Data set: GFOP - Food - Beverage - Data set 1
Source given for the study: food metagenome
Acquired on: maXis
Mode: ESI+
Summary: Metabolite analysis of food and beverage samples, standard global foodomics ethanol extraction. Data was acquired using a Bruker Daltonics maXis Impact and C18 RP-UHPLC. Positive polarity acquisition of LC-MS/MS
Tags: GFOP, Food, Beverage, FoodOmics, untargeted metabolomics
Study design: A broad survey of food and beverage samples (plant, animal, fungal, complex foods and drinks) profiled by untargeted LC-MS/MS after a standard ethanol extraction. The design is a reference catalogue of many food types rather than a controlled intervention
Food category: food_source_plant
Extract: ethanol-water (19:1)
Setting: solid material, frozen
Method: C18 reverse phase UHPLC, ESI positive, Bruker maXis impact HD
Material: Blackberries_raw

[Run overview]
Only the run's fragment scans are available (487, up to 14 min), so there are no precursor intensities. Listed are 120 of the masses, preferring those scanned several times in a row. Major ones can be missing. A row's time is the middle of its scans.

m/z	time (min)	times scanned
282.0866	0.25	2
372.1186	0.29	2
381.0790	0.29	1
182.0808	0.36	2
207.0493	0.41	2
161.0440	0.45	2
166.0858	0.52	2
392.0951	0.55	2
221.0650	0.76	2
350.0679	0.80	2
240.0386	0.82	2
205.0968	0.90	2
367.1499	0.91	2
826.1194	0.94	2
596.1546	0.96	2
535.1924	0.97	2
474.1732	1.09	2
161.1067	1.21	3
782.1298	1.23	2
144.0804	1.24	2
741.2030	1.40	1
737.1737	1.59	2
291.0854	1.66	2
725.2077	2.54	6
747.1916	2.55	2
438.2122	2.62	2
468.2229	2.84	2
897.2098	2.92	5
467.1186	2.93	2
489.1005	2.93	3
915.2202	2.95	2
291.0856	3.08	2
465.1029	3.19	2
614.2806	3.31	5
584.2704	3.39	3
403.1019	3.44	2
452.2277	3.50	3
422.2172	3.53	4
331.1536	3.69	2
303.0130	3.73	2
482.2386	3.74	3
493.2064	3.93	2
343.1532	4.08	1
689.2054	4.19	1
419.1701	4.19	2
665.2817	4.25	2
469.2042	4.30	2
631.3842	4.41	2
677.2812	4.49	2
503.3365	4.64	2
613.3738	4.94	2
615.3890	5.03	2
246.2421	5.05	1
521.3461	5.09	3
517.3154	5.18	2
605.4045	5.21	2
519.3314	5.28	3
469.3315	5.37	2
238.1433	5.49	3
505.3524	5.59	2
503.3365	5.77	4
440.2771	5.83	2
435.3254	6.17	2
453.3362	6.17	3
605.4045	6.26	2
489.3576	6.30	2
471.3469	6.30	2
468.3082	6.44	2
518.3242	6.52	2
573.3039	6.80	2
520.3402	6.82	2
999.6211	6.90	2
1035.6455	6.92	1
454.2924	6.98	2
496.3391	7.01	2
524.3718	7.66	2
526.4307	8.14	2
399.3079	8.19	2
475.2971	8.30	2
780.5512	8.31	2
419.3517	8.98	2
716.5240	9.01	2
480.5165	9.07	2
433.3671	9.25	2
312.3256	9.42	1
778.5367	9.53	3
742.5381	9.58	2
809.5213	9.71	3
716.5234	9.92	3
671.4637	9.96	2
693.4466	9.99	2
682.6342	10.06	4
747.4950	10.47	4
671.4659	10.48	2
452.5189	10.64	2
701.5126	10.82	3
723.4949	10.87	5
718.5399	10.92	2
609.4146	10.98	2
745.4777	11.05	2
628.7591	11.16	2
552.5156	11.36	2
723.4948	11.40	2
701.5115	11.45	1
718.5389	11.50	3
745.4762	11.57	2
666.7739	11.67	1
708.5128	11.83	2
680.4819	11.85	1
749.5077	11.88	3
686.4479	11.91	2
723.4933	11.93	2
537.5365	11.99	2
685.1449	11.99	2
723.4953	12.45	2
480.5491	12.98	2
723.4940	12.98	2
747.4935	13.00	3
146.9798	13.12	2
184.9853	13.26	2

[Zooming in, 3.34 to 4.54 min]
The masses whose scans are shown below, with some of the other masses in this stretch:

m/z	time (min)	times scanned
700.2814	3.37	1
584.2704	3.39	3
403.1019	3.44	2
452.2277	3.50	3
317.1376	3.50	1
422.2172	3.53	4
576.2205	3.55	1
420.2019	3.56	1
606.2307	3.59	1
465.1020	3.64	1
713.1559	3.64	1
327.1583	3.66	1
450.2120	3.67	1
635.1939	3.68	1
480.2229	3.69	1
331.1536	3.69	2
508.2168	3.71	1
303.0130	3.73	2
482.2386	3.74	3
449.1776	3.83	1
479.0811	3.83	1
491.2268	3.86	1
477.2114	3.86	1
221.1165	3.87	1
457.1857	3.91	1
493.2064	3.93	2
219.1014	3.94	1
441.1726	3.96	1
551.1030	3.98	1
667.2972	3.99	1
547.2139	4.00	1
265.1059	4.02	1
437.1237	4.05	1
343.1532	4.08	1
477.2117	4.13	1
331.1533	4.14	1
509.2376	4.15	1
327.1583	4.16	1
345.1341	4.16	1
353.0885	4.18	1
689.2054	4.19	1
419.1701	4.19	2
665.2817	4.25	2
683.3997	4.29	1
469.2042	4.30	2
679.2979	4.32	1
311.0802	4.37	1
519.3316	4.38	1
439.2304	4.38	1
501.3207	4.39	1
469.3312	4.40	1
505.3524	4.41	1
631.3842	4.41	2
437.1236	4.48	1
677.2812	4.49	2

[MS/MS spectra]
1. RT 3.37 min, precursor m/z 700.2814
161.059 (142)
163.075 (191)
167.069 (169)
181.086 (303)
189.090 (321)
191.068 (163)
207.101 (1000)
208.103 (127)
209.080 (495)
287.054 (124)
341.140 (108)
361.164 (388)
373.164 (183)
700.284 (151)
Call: Tentative composition C32H46NO16+.
Peak assignments: 161.059 C10H9O2+ | 163.075 C10H11O2+ | 167.069 C9H11O3+ | 181.086 C10H13O3+ | 189.090 C12H13O2+ | 207.101 C12H15O3+ | 209.080 C11H13O4+ | 287.054 C15H11O6+ | 341.140 C20H21O5+ | 361.164 C20H25O6+ | 373.164 C21H25O6+ | 700.284 C32H46NO16+ (precursor)

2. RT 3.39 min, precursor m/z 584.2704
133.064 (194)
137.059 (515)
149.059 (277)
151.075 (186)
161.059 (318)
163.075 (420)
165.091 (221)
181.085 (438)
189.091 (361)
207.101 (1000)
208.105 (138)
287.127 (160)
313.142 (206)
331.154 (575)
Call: C28H42NO12+; most likely C28H38O12 as [M+NH4]+. No structure assigned.
Peak assignments: 133.064 C9H9O+ | 137.059 C8H9O2+ | 149.059 C9H9O2+ | 151.075 C9H11O2+ | 161.059 C10H9O2+ | 163.075 C10H11O2+ | 165.091 C10H13O2+ | 181.085 C10H13O3+ | 189.091 C12H13O2+ | 207.101 C12H15O3+ | 287.127 C17H19O4+ | 313.142 C19H21O4+ | 331.154 C19H23O5+

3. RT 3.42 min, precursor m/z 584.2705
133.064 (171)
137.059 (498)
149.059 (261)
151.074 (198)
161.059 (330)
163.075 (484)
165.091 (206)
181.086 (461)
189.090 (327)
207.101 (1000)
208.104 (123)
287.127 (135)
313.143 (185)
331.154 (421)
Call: C28H42NO12+; most likely C28H38O12 as [M+NH4]+. No structure assigned.
Peak assignments: 133.064 C9H9O+ | 137.059 C8H9O2+ | 149.059 C9H9O2+ | 151.074 C9H11O2+ | 161.059 C10H9O2+ | 163.075 C10H11O2+ | 165.091 C10H13O2+ | 181.086 C10H13O3+ | 189.090 C12H13O2+ | 207.101 C12H15O3+ | 287.127 C17H19O4+ | 313.143 C19H21O4+ | 331.154 C19H23O5+

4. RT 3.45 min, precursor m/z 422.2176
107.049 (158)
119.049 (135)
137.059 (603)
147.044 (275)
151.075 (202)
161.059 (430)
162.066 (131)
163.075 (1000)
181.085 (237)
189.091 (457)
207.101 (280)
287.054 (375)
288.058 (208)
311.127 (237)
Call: C22H32NO7+; most likely C22H28O7 as [M+NH4]+. No structure assigned.
Peak assignments: 107.049 C7H7O+ | 119.049 C8H7O+ | 137.059 C8H9O2+ | 147.044 C9H7O2+ | 151.075 C9H11O2+ | 161.059 C10H9O2+ | 163.075 C10H11O2+ | 181.085 C10H13O3+ | 189.091 C12H13O2+ | 207.101 C12H15O3+ | 311.127 C19H19O4+

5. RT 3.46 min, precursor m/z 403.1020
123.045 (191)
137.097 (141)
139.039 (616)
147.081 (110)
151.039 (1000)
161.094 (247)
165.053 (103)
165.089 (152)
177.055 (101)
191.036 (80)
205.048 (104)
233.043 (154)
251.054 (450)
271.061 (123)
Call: C20H19O9+; most likely C20H18O9 as [M+H]+. No structure assigned.
Peak assignments: 137.097 C9H13O+ | 139.039 C7H7O3+ | 147.081 C10H11O+ | 151.039 C8H7O3+ | 177.055 C10H9O3+ | 205.048 C11H9O4+ | 233.043 C12H9O5+ | 251.054 C12H11O6+ | 271.061 C15H11O5+
Ranked candidates for C20H18O9 [M+H]+: O=C1COC(Cc2c(O)cc(O)c3c2OC(c2ccc(O)c(O)c2)C(O)C3)=C1O: 0.14 | O=C1COC(Cc2c(O)cc3c(c2O)CC(O)C(c2ccc(O)c(O)c2)O3)=C1O: 0.10 | none of these: 0.76

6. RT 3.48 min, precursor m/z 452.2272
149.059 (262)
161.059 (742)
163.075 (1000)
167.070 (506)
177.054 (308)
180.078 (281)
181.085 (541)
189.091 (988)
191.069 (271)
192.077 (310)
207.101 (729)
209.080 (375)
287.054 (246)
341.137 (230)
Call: C23H34NO8+; most likely C23H30O8 as [M+NH4]+. No structure assigned.
Peak assignments: 149.059 C9H9O2+ | 161.059 C10H9O2+ | 163.075 C10H11O2+ | 167.070 C9H11O3+ | 177.054 C10H9O3+ | 180.078 C10H12O3+• | 181.085 C10H13O3+ | 189.091 C12H13O2+ | 191.069 C11H11O3+ | 192.077 C11H12O3+• | 207.101 C12H15O3+ | 209.080 C11H13O4+ | 341.137 C20H21O5+

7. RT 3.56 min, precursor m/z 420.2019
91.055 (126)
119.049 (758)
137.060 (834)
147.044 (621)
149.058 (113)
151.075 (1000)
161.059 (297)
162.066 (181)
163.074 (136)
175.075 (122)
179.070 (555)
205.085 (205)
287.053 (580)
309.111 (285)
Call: Tentative composition C22H30NO7+.
Peak assignments: 91.055 C7H7+ | 119.049 C8H7O+ | 137.060 C8H9O2+ | 147.044 C9H7O2+ | 151.075 C9H11O2+ | 161.059 C10H9O2+ | 163.074 C10H11O2+ | 175.075 C11H11O2+ | 179.070 C10H11O3+ | 205.085 C12H13O3+ | 309.111 C19H17O4+

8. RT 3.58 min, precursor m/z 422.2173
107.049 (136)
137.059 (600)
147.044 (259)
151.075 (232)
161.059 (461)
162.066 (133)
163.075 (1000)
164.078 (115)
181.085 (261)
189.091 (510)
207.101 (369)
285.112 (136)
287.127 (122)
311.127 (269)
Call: C22H32NO7+; most likely C22H28O7 as [M+NH4]+. No structure assigned.
Peak assignments: 107.049 C7H7O+ | 137.059 C8H9O2+ | 147.044 C9H7O2+ | 151.075 C9H11O2+ | 161.059 C10H9O2+ | 163.075 C10H11O2+ | 181.085 C10H13O3+ | 189.091 C12H13O2+ | 207.101 C12H15O3+ | 287.127 C17H19O4+ | 311.127 C19H19O4+

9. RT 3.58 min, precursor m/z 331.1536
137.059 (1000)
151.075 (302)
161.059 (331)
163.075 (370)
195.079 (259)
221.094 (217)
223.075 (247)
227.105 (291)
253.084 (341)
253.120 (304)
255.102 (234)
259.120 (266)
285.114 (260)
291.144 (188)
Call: C19H23O5+; most likely C19H22O5 as [M+H]+. No structure assigned.
Peak assignments: 137.059 C8H9O2+ | 151.075 C9H11O2+ | 161.059 C10H9O2+ | 163.075 C10H11O2+ | 227.105 C15H15O2+ | 255.102 C16H15O3+ (loss of C3H8O2) | 285.114 C17H17O4+ (loss of C2H6O)

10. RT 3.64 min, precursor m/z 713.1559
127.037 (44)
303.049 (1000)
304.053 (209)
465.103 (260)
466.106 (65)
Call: Tentatively O=C(O)CC(=O)OCC1OC(Oc2c(-c3ccc(OC4OC(CO)C(O)C(O)C4O)c(O)c3)oc3cc(O)cc(O)c3c2=O)C(O)C(O)C1O or a related isomer (C30H32O20, [M+H]+). Class: Flavonoids.
Peak assignments: 303.049 C15H11O7+ | 465.103 C21H21O12+
Ranked candidates for C30H32O20 [M+H]+: O=C(O)CC(=O)OCC1OC(Oc2c(-c3ccc(OC4OC(CO)C(O)C(O)C4O)c(O)c3)oc3cc(O)cc(O)c3c2=O)C(O)C(O)C1O: 0.13 | none of these: 0.87

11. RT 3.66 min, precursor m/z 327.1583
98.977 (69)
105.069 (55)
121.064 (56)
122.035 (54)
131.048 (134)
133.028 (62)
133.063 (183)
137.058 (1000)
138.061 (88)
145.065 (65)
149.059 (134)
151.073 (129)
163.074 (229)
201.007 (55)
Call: Ion formula C20H23O4+; adduct and structure open. This scan alone may not settle the call.

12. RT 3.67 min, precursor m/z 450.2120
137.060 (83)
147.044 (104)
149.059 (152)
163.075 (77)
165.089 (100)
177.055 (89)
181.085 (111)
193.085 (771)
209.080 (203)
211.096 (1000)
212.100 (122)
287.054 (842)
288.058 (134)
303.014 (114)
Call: Tentative composition C23H32NO8+.
Peak assignments: 137.060 C8H9O2+ | 147.044 C9H7O2+ | 149.059 C9H9O2+ | 163.075 C10H11O2+ | 177.055 C10H9O3+ | 181.085 C10H13O3+ | 193.085 C11H13O3+ | 209.080 C11H13O4+ | 211.096 C11H15O4+

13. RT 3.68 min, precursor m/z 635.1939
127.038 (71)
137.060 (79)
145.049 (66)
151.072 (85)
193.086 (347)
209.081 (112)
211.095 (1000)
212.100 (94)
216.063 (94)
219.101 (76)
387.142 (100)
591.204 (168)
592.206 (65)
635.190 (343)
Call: Precursor loses CO2 to 591.204. Small ions: 137.060 C8H9O2+. Tentative formulas, best first: C28H36NaO15+ 0.32. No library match.

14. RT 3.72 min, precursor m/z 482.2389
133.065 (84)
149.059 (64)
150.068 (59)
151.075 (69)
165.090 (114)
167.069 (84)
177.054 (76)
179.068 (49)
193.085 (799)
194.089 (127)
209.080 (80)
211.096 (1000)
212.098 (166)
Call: C24H36NO9+; most likely C24H32O9 as [M+NH4]+. No structure assigned.
Peak assignments: 133.065 C9H9O+ | 149.059 C9H9O2+ | 151.075 C9H11O2+ | 165.090 C10H13O2+ | 167.069 C9H11O3+ | 177.054 C10H9O3+ | 193.085 C11H13O3+ | 209.080 C11H13O4+ | 211.096 C11H15O4+

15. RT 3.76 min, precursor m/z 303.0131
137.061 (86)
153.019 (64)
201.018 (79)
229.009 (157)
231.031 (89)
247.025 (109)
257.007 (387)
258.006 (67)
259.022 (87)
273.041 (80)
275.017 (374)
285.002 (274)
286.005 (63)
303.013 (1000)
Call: Precursor loses H2O to 285.002, CH2O2 to 257.007. No confident formula. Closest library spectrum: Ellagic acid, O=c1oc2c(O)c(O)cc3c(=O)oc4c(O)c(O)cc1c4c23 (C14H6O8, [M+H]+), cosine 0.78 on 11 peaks; too weak to name it.

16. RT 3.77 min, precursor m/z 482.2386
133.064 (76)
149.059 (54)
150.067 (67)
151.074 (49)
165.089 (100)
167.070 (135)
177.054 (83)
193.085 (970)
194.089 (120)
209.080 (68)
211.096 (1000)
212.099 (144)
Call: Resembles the [M+NH4]+ spectrum of 2-(4-Allyl-2,6-dimethoxyphenoxy)-1-(3,4,5-trimethoxyphenyl)-1-propanol (C=CCc1cc(OC)c(OC(C)C(O)c2cc(OC)c(OC)c(OC)c2)c(OC)c1, m/z 436.2330); the precursor differs by +CH2O2. That gives C24H32O9 ([M+NH4]+). The formula is firmer than the structure.
Peak assignments: 133.064 C9H9O+ | 149.059 C9H9O2+ | 167.070 C9H11O3+ | 177.054 C10H9O3+ | 193.085 C11H13O3+ | 211.096 C11H15O4+

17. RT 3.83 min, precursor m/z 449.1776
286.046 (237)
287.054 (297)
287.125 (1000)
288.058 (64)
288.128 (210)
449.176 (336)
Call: C21H30NaO9+; most likely C21H30O9 as [M+Na]+. No structure assigned.
Peak assignments: 287.054 C13H12NaO6+ | 287.125 C15H20NaO4+ | 449.176 C21H30NaO9+ (precursor)

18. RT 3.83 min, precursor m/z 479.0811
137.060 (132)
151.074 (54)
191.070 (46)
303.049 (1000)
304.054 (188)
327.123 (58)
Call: Likely Quercetin-3-O-glucuronide, O=C(O)C1OC(Oc2c(-c3ccc(O)c(O)c3)oc3cc(O)cc(O)c3c2=O)C(O)C(O)C1O or a close isomer (C21H18O13, [M+H]+). Class: Flavonoids.
Peak assignments: 137.060 C8H9O2+ | 151.074 C9H11O2+ | 191.070 C11H11O3+ | 303.049 C15H11O7+

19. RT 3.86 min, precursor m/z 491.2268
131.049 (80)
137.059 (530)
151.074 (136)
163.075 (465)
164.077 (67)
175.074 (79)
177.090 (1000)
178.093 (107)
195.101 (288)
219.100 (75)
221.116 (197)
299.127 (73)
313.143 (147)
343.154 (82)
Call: Tentative composition C26H35O9+.
Peak assignments: 131.049 C9H7O+ | 137.059 C8H9O2+ | 163.075 C10H11O2+ | 175.074 C11H11O2+ | 177.090 C11H13O2+ | 195.101 C11H15O3+ | 219.100 C13H15O3+ | 221.116 C13H17O3+ | 299.127 C18H19O4+ | 313.143 C19H21O4+ | 343.154 C20H23O5+
Ranked candidates for C26H34O9 [M+H]+: COc1cc(CC(O)C(CC(=O)CC(CCCO)c2ccc(O)c(OC)c2)OC(C)=O)ccc1O: 0.14 | none of these: 0.86

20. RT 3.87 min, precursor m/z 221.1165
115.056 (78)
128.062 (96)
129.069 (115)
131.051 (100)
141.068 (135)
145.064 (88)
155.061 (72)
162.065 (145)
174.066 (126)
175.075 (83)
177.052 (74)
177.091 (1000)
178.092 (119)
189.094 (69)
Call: Tentative composition C13H17O3+. This spectrum alone may not be enough to confirm it.
Peak assignments: 129.069 C10H9+ (loss of C3H8O3) | 145.064 C10H9O+ (loss of C3H8O2) | 175.075 C11H11O2+ (loss of C2H6O) | 177.091 C11H13O2+ (loss of C2H4O)
Ranked candidates: COc1cc(CCC=O)cc2c1OC(C)C2 as [M+H]+: 0.12 | 2-methoxy-6-(oxiran-2-ylmethyl)-4-prop-2-enylphenol, C=CCc1cc(CC2CO2)c(O)c(OC)c1 as [M+H]+: 0.04 | 3-(2-hydroxy-3-methoxy-5-prop-2-enylphenyl)propane-1,2-diol, C=CCc1cc(CC(O)CO)c(O)c(OC)c1 as [M+H-H2O]+: 0.03 | none of these: 0.81

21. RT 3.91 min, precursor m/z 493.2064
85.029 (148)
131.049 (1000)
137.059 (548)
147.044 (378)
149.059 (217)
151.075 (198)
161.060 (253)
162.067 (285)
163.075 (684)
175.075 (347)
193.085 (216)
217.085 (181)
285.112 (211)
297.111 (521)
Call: C25H33O10+; most likely C25H32O10 as [M+H]+. No structure assigned.
Peak assignments: 85.029 C4H5O2+ | 131.049 C9H7O+ | 137.059 C8H9O2+ | 147.044 C9H7O2+ | 149.059 C9H9O2+ | 151.075 C9H11O2+ | 161.060 C10H9O2+ | 162.067 C10H10O2+• | 163.075 C10H11O2+ | 175.075 C11H11O2+ | 193.085 C11H13O3+ | 217.085 C13H13O3+ | 285.112 C17H17O4+ | 297.111 C18H17O4+

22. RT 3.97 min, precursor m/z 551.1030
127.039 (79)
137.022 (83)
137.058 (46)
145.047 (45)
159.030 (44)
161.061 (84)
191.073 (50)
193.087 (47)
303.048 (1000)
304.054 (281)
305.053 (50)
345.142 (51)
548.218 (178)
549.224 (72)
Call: Ion formula C24H23O15+; adduct and structure open. This scan alone may not settle the call.
Peak assignments: 127.039 C6H7O3+ | 137.022 C7H5O3+ | 303.048 C15H11O7+

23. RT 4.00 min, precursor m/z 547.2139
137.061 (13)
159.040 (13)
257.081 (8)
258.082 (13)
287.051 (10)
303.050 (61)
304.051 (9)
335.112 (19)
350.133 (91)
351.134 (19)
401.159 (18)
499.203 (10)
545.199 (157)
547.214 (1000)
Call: Tentative composition C26H36NaO11+.
Peak assignments: 257.081 C15H13O4+ | 303.050 C15H11O7+ | 350.133 C16H23NaO7+• | 547.214 C26H36NaO11+ (precursor)

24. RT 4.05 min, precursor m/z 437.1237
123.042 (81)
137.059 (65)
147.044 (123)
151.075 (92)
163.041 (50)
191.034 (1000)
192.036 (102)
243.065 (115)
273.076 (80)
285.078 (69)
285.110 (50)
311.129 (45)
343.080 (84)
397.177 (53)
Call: C24H21O8+; most likely C24H20O8 as [M+H]+. No structure assigned. Class: Flavonoids.
Peak assignments: 137.059 C8H9O2+ | 147.044 C9H7O2+ | 151.075 C9H11O2+ | 191.034 C10H7O4+ | 243.065 C14H11O4+ | 273.076 C15H13O5+ | 285.110 C17H17O4+ | 343.080 C18H15O7+ (loss of C6H6O)

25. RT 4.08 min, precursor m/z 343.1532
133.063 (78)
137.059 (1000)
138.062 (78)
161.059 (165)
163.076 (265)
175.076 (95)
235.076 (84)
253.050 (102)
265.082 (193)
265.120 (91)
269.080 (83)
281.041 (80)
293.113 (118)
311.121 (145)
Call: C20H23O5+; most likely C20H22O5 as [M+H]+. No structure assigned.
Peak assignments: 137.059 C8H9O2+ | 161.059 C10H9O2+ | 163.076 C10H11O2+ | 175.076 C11H11O2+ | 269.080 C16H13O4+ (loss of C4H10O)

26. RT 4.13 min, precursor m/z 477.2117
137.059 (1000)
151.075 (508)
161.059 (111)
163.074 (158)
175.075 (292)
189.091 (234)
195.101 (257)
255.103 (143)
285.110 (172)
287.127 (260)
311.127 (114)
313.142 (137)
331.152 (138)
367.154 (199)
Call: C25H33O9+; most likely C25H32O9 as [M+H]+. No structure assigned.
Peak assignments: 137.059 C8H9O2+ | 151.075 C9H11O2+ | 161.059 C10H9O2+ | 163.074 C10H11O2+ | 175.075 C11H11O2+ | 189.091 C12H13O2+ | 195.101 C11H15O3+ | 255.103 C16H15O3+ | 285.110 C17H17O4+ | 287.127 C17H19O4+ | 311.127 C19H19O4+ | 313.142 C19H21O4+ | 331.152 C19H23O5+ | 367.154 C22H23O5+

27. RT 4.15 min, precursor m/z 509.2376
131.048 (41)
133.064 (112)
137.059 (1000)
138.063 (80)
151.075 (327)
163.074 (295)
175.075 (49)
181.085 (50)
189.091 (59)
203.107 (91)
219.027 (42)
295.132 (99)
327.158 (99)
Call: Tentatively COc1cc(CC(CO)C(COC2OC(C)C(O)C(O)C2O)Cc2ccc(O)c(OC)c2)ccc1O or a related isomer (C26H36O10, [M+H]+).
Peak assignments: 131.048 C9H7O+ | 133.064 C9H9O+ | 137.059 C8H9O2+ | 151.075 C9H11O2+ | 163.074 C10H11O2+ | 175.075 C11H11O2+ | 181.085 C10H13O3+ | 189.091 C12H13O2+ | 203.107 C13H15O2+ | 327.158 C20H23O4+
Ranked candidates for C26H36O10 [M+H]+: COc1cc(CC(CO)C(COC2OC(C)C(O)C(O)C2O)Cc2ccc(O)c(OC)c2)ccc1O: 0.29 | COc1cc(CC(CO)C(COC2OC(CO)C(O)CC2O)Cc2ccc(O)c(OC)c2)ccc1O: 0.03 | none of these: 0.68

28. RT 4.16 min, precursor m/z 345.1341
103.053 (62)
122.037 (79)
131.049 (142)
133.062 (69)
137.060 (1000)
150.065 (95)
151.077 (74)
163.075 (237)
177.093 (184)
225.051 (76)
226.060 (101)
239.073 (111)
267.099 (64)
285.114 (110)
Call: C19H21O6+; most likely C19H20O6 as [M+H]+. No structure assigned. This scan alone may not settle the call.
Peak assignments: 131.049 C9H7O+ | 137.060 C8H9O2+ | 163.075 C10H11O2+

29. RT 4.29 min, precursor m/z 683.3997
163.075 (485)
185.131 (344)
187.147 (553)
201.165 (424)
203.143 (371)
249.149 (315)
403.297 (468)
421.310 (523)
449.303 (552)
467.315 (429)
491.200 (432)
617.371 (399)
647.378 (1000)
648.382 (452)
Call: Likely CC1(C)CCC2(C(=O)OC3OC(CO)C(O)C(O)C3O)CCC3(C)C(=CCC4C5(C)CC(O)C(O)C(C)(CO)C5C(O)CC43C)C2C1O or a close isomer (C36H58O12, [M+H]+).
Peak assignments: 163.075 C10H11O2+ | 185.131 C14H17+ | 187.147 C14H19+ | 201.165 C15H21+ | 203.143 C14H19O+ | 249.149 C15H21O3+ | 617.371 C35H53O9+ | 647.378 C36H55O10+ (loss of 2 H2O)

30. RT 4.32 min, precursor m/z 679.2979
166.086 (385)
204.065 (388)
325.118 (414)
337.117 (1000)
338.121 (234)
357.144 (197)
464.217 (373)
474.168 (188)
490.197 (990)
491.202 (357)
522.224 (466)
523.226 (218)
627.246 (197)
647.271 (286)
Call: [M+H]+ of C35H42N4O10; best candidate, uncertain: Hv-NCC-1, COC(=O)C1C(=O)c2c([nH]c(Cc3[nH]c(C=O)c(C)c3CCO)c2C)C1c1[nH]c(CC2NC(=O)C(C(O)CO)=C2C)c(C)c1CCC(=O)O. Class: Tetrapyrroles and derivatives.
Peak assignments: 166.086 C9H12NO2+ | 204.065 C11H10NO3+ | 325.118 C18H17N2O4+ | 337.117 C19H17N2O4+ | 357.144 C19H21N2O5+ | 464.217 C26H30N3O5+ | 474.168 C26H24N3O6+ | 490.197 C27H28N3O6+ | 522.224 C28H32N3O7+ | 627.246 C34H35N4O8+ | 647.271 C34H39N4O9+ (loss of CH4O)
Ranked candidates for C35H42N4O10 [M+H]+: Hv-NCC-1, COC(=O)C1C(=O)c2c([nH]c(Cc3[nH]c(C=O)c(C)c3CCO)c2C)C1c1[nH]c(CC2NC(=O)C(C(O)CO)=C2C)c(C)c1CCC(=O)O: 0.69 | none of these: 0.31

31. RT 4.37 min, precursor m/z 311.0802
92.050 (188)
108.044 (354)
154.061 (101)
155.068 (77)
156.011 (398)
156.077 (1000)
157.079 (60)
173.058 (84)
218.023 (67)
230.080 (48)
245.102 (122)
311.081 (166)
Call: Likely Sulfadimethoxine, COc1cc(NS(=O)(=O)c2ccc(N)cc2)nc(OC)n1 (C12H14N4O4S, [M+H]+).
Peak assignments: 92.050 C6H6N+ (*c1ccc(N)cc1) | 108.044 C6H6NO+ | 154.061 C6H8N3O2+ (*Nc1cc(OC)nc(OC)n1) | 156.011 C6H6NO2S+ (*S(=O)(=O)c1ccc(N)cc1) | 156.077 C6H10N3O2+ (*Nc1cc(OC)nc(OC)n1) | 218.023 C6H8N3O4S+ (*S(=O)(=O)Nc1cc(OC)nc(OC)n1) | 245.102 C12H13N4O2+ (loss of H2O2S) | 311.081 C12H15N4O4S+ (precursor)
Ranked candidates for C12H14N4O4S [M+H]+: Sulfadimethoxine, COc1cc(NS(=O)(=O)c2ccc(N)cc2)nc(OC)n1: 0.79 | sulphamoprine, COc1cc(OC)nc(NS(=O)(=O)c2ccc(N)cc2)n1: 0.09 | Sulfadoxine, COc1ncnc(NS(=O)(=O)c2ccc(N)cc2)c1OC: 0.05 | none of these: 0.07

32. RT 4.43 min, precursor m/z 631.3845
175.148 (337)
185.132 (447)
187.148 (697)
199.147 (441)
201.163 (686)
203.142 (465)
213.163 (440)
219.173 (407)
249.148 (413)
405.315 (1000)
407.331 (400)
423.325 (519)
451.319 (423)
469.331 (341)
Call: Ion formula C36H55O9+; adduct and structure open.
Peak assignments: 175.148 C13H19+ | 185.132 C14H17+ | 187.148 C14H19+ | 199.147 C15H19+ | 201.163 C15H21+ | 203.142 C14H19O+ | 213.163 C16H21+ | 219.173 C15H23O+ | 249.148 C15H21O3+ | 405.315 C29H41O+ | 407.331 C29H43O+ | 423.325 C29H43O2+ | 451.319 C30H43O3+ | 469.331 C30H45O4+

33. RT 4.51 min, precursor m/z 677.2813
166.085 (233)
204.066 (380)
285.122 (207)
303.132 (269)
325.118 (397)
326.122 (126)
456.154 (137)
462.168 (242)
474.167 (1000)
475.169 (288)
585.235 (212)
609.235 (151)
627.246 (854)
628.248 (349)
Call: C35H41N4O10+; most likely C35H40N4O10 as [M+H]+. No structure assigned.
Peak assignments: 166.085 C9H12NO2+ | 204.066 C11H10NO3+ | 285.122 C16H17N2O3+ | 303.132 C16H19N2O4+ | 325.118 C18H17N2O4+ | 456.154 C26H22N3O5+ | 462.168 C25H24N3O6+ | 474.167 C26H24N3O6+ | 585.235 C32H33N4O7+ (loss of C3H8O3) | 609.235 C34H33N4O7+ | 627.246 C34H35N4O8+
Ranked candidates for C35H40N4O10 [M+H]+: Ep-PxB-3, COC(=O)C1C(=O)c2c([nH]c(Cc3[nH]c(C=O)c(C)c3CCO)c2C)C1c1[nH]c(C=C2NC(=O)C(C(O)CO)=C2C)c(C)c1CCC(=O)O (in silico): 0.11 | none of these: 0.89

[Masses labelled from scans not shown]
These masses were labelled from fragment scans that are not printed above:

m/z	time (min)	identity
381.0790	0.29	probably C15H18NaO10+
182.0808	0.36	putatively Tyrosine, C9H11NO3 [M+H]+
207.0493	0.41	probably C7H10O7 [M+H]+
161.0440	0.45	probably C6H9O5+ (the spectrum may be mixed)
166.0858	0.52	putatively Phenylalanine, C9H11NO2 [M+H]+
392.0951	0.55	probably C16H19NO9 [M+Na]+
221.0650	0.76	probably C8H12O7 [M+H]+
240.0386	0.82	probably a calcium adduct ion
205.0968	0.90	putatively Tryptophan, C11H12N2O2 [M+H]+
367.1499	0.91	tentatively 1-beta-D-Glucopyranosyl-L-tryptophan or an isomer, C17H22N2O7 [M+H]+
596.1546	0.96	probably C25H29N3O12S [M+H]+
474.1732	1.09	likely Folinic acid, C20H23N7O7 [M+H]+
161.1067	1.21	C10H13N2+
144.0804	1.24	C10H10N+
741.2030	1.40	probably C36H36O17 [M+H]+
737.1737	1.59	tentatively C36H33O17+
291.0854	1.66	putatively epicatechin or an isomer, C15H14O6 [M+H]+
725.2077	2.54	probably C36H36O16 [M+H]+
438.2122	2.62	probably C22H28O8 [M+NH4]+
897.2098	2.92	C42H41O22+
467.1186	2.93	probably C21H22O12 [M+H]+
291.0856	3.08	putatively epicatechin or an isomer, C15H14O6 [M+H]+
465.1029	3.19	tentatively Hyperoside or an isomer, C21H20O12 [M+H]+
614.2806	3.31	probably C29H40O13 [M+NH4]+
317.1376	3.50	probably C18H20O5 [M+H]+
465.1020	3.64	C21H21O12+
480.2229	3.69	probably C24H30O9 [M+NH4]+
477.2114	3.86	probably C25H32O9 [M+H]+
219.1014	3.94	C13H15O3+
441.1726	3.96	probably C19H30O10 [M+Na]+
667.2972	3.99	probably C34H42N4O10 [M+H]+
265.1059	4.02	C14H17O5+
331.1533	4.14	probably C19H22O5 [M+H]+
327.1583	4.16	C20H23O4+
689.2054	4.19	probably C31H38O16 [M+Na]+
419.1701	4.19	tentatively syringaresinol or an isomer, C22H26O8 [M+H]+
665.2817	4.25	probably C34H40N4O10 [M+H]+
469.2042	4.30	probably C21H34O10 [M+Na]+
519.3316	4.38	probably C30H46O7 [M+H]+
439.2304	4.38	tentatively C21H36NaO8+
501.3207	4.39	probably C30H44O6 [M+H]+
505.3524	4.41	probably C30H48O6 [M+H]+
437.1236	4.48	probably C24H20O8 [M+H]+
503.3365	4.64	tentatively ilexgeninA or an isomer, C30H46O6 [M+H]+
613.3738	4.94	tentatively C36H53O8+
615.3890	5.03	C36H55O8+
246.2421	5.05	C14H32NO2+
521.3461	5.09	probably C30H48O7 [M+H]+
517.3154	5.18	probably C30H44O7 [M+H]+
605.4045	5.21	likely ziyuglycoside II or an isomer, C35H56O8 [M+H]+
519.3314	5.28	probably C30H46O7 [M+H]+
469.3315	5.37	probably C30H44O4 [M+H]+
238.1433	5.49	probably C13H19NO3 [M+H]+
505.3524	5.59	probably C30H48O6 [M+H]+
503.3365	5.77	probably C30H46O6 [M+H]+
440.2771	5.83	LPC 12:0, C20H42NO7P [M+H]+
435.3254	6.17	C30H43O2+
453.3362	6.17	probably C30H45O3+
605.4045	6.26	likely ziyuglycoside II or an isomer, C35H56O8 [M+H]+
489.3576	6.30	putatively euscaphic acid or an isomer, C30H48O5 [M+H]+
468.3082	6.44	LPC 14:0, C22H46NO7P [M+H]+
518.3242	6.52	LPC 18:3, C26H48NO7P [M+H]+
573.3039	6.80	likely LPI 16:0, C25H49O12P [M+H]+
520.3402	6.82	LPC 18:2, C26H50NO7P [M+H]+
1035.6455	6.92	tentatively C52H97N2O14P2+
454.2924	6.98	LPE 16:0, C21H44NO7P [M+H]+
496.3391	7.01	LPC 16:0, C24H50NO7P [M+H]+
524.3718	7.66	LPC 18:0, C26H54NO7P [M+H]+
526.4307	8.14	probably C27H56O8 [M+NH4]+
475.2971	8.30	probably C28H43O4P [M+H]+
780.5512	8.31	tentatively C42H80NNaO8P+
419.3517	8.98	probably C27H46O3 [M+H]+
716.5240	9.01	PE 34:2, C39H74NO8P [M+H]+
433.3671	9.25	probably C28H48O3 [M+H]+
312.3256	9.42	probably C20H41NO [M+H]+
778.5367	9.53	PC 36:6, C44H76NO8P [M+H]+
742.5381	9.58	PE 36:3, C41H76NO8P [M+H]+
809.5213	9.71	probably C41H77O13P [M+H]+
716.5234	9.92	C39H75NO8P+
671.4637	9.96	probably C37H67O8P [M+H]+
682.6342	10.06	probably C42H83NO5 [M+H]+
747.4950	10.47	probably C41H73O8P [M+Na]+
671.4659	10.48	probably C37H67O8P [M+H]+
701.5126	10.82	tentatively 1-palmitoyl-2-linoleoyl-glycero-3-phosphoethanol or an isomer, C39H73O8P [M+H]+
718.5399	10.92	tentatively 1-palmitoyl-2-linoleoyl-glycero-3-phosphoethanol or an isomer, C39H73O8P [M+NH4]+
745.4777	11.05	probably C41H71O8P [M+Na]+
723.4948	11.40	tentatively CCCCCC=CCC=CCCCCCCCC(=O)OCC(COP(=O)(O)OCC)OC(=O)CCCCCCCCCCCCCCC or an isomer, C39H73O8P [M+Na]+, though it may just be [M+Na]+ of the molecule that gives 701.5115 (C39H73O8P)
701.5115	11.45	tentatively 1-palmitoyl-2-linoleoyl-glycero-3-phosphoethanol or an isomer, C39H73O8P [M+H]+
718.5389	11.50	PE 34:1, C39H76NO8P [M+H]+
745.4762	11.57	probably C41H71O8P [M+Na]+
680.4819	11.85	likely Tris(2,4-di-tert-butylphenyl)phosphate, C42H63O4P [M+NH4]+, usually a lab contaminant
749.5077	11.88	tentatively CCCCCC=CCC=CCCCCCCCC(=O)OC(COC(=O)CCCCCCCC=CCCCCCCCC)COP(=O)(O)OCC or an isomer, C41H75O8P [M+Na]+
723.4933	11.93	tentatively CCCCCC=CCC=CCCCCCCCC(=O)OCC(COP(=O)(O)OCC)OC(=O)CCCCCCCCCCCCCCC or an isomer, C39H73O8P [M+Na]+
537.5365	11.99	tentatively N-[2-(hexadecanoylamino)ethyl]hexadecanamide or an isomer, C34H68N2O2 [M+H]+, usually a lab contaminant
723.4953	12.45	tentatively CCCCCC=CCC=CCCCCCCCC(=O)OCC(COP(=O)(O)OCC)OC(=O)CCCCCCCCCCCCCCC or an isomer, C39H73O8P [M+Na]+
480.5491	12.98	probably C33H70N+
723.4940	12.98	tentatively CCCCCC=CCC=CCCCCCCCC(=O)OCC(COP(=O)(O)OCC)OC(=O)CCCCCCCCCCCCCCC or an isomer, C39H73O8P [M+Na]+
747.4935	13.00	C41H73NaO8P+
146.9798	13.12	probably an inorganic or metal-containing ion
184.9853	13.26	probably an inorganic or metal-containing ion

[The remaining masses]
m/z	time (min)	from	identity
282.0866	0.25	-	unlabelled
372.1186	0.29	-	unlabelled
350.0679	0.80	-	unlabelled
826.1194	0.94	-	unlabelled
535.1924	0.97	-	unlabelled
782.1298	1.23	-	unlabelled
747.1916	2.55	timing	probably [M+Na]+ of the molecule that gives 725.2077 (C36H36O16)
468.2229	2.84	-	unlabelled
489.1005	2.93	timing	probably [M+Na]+ of the molecule that gives 467.1186 (C21H22O12)
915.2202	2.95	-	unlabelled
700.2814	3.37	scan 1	tentatively C32H46NO16+
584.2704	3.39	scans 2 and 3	probably C28H38O12 [M+NH4]+
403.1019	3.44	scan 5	probably C20H18O9 [M+H]+
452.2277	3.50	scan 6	probably C23H30O8 [M+NH4]+
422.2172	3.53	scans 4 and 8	probably C22H28O7 [M+NH4]+
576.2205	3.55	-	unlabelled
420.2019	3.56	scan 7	tentatively C22H30NO7+
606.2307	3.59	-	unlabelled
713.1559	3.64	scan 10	tentatively O=C(O)CC(=O)OCC1OC(Oc2c(-c3ccc(OC4OC(CO)C(O)C(O)C4O)c(O)c3)oc3cc(O)cc(O)c3c2=O)C(O)C(O)C1O or an isomer, C30H32O20 [M+H]+
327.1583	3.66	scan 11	probably C20H23O4+
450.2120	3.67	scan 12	tentatively C23H32NO8+
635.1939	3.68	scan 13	unlabelled
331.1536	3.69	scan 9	probably C19H22O5 [M+H]+
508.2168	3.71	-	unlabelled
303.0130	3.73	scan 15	unlabelled
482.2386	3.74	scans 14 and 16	probably C24H32O9 [M+NH4]+
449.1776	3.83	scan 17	probably C21H30O9 [M+Na]+
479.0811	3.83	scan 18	likely Quercetin-3-O-glucuronide or an isomer, C21H18O13 [M+H]+
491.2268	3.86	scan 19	tentatively C26H35O9+
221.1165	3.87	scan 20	tentatively C13H17O3+
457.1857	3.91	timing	probably [M+H-2H2O]+ of the molecule that gives 493.2064 (C25H32O10)
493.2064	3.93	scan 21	probably C25H32O10 [M+H]+
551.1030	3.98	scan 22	probably C24H23O15+
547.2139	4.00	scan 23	tentatively C26H36NaO11+
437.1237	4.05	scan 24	probably C24H20O8 [M+H]+
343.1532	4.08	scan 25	probably C20H22O5 [M+H]+
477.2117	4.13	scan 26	probably C25H32O9 [M+H]+
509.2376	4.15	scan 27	tentatively COc1cc(CC(CO)C(COC2OC(C)C(O)C(O)C2O)Cc2ccc(O)c(OC)c2)ccc1O or an isomer, C26H36O10 [M+H]+
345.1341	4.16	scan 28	probably C19H20O6 [M+H]+
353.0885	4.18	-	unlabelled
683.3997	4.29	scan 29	likely CC1(C)CCC2(C(=O)OC3OC(CO)C(O)C(O)C3O)CCC3(C)C(=CCC4C5(C)CC(O)C(O)C(C)(CO)C5C(O)CC43C)C2C1O or an isomer, C36H58O12 [M+H]+
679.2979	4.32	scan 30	tentatively Hv-NCC-1, C35H42N4O10 [M+H]+
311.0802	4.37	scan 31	likely Sulfadimethoxine, C12H14N4O4S [M+H]+, often an added standard
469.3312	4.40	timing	probably [M+H-2H2O]+ of the molecule that gives 505.3524 (C30H48O6)
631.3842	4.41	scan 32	C36H55O9+
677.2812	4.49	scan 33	probably C35H40N4O10 [M+H]+
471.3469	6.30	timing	probably [M+H-H2O]+ of the molecule that gives 489.3576 (putatively euscaphic acid or an isomer)
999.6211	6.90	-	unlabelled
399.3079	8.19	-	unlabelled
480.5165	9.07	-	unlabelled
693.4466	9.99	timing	probably [M+Na]+ of the molecule that gives 671.4637 (C37H67O8P)
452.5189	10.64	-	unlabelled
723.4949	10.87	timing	probably [M+Na]+ of the molecule that gives 701.5126 (C39H73O8P)
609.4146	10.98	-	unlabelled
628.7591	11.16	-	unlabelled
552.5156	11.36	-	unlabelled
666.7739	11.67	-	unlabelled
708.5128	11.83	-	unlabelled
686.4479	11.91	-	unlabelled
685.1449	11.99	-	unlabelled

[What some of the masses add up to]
- At 2.54 min, 2 masses probably come from one molecule, C36H36O16: 725.2077 [M+H]+ and 747.1916 [M+Na]+.
- At 2.93 min, 2 masses probably come from one molecule, C21H22O12: 467.1186 [M+H]+ and 489.1005 [M+Na]+.
- At 3.93 min, 2 masses probably come from one molecule, C25H32O10: 493.2064 [M+H]+ and 457.1857 [M+H-2H2O]+.
- At 4.41 min, 2 masses probably come from one molecule, C30H48O6: 505.3524 [M+H]+ and 469.3312 [M+H-2H2O]+.
- At 6.30 min, 2 masses probably come from one molecule, putatively euscaphic acid or an isomer (C30H48O5): 489.3576 [M+H]+ and 471.3469 [M+H-H2O]+.
- At 9.96 min, 2 masses probably come from one molecule, C37H67O8P: 671.4637 [M+H]+ and 693.4466 [M+Na]+.
- At 10.82 min, 2 masses probably come from one molecule, tentatively 1-palmitoyl-2-linoleoyl-glycero-3-phosphoethanol or an isomer (C39H73O8P): 701.5126 [M+H]+ and 723.4949 [M+Na]+.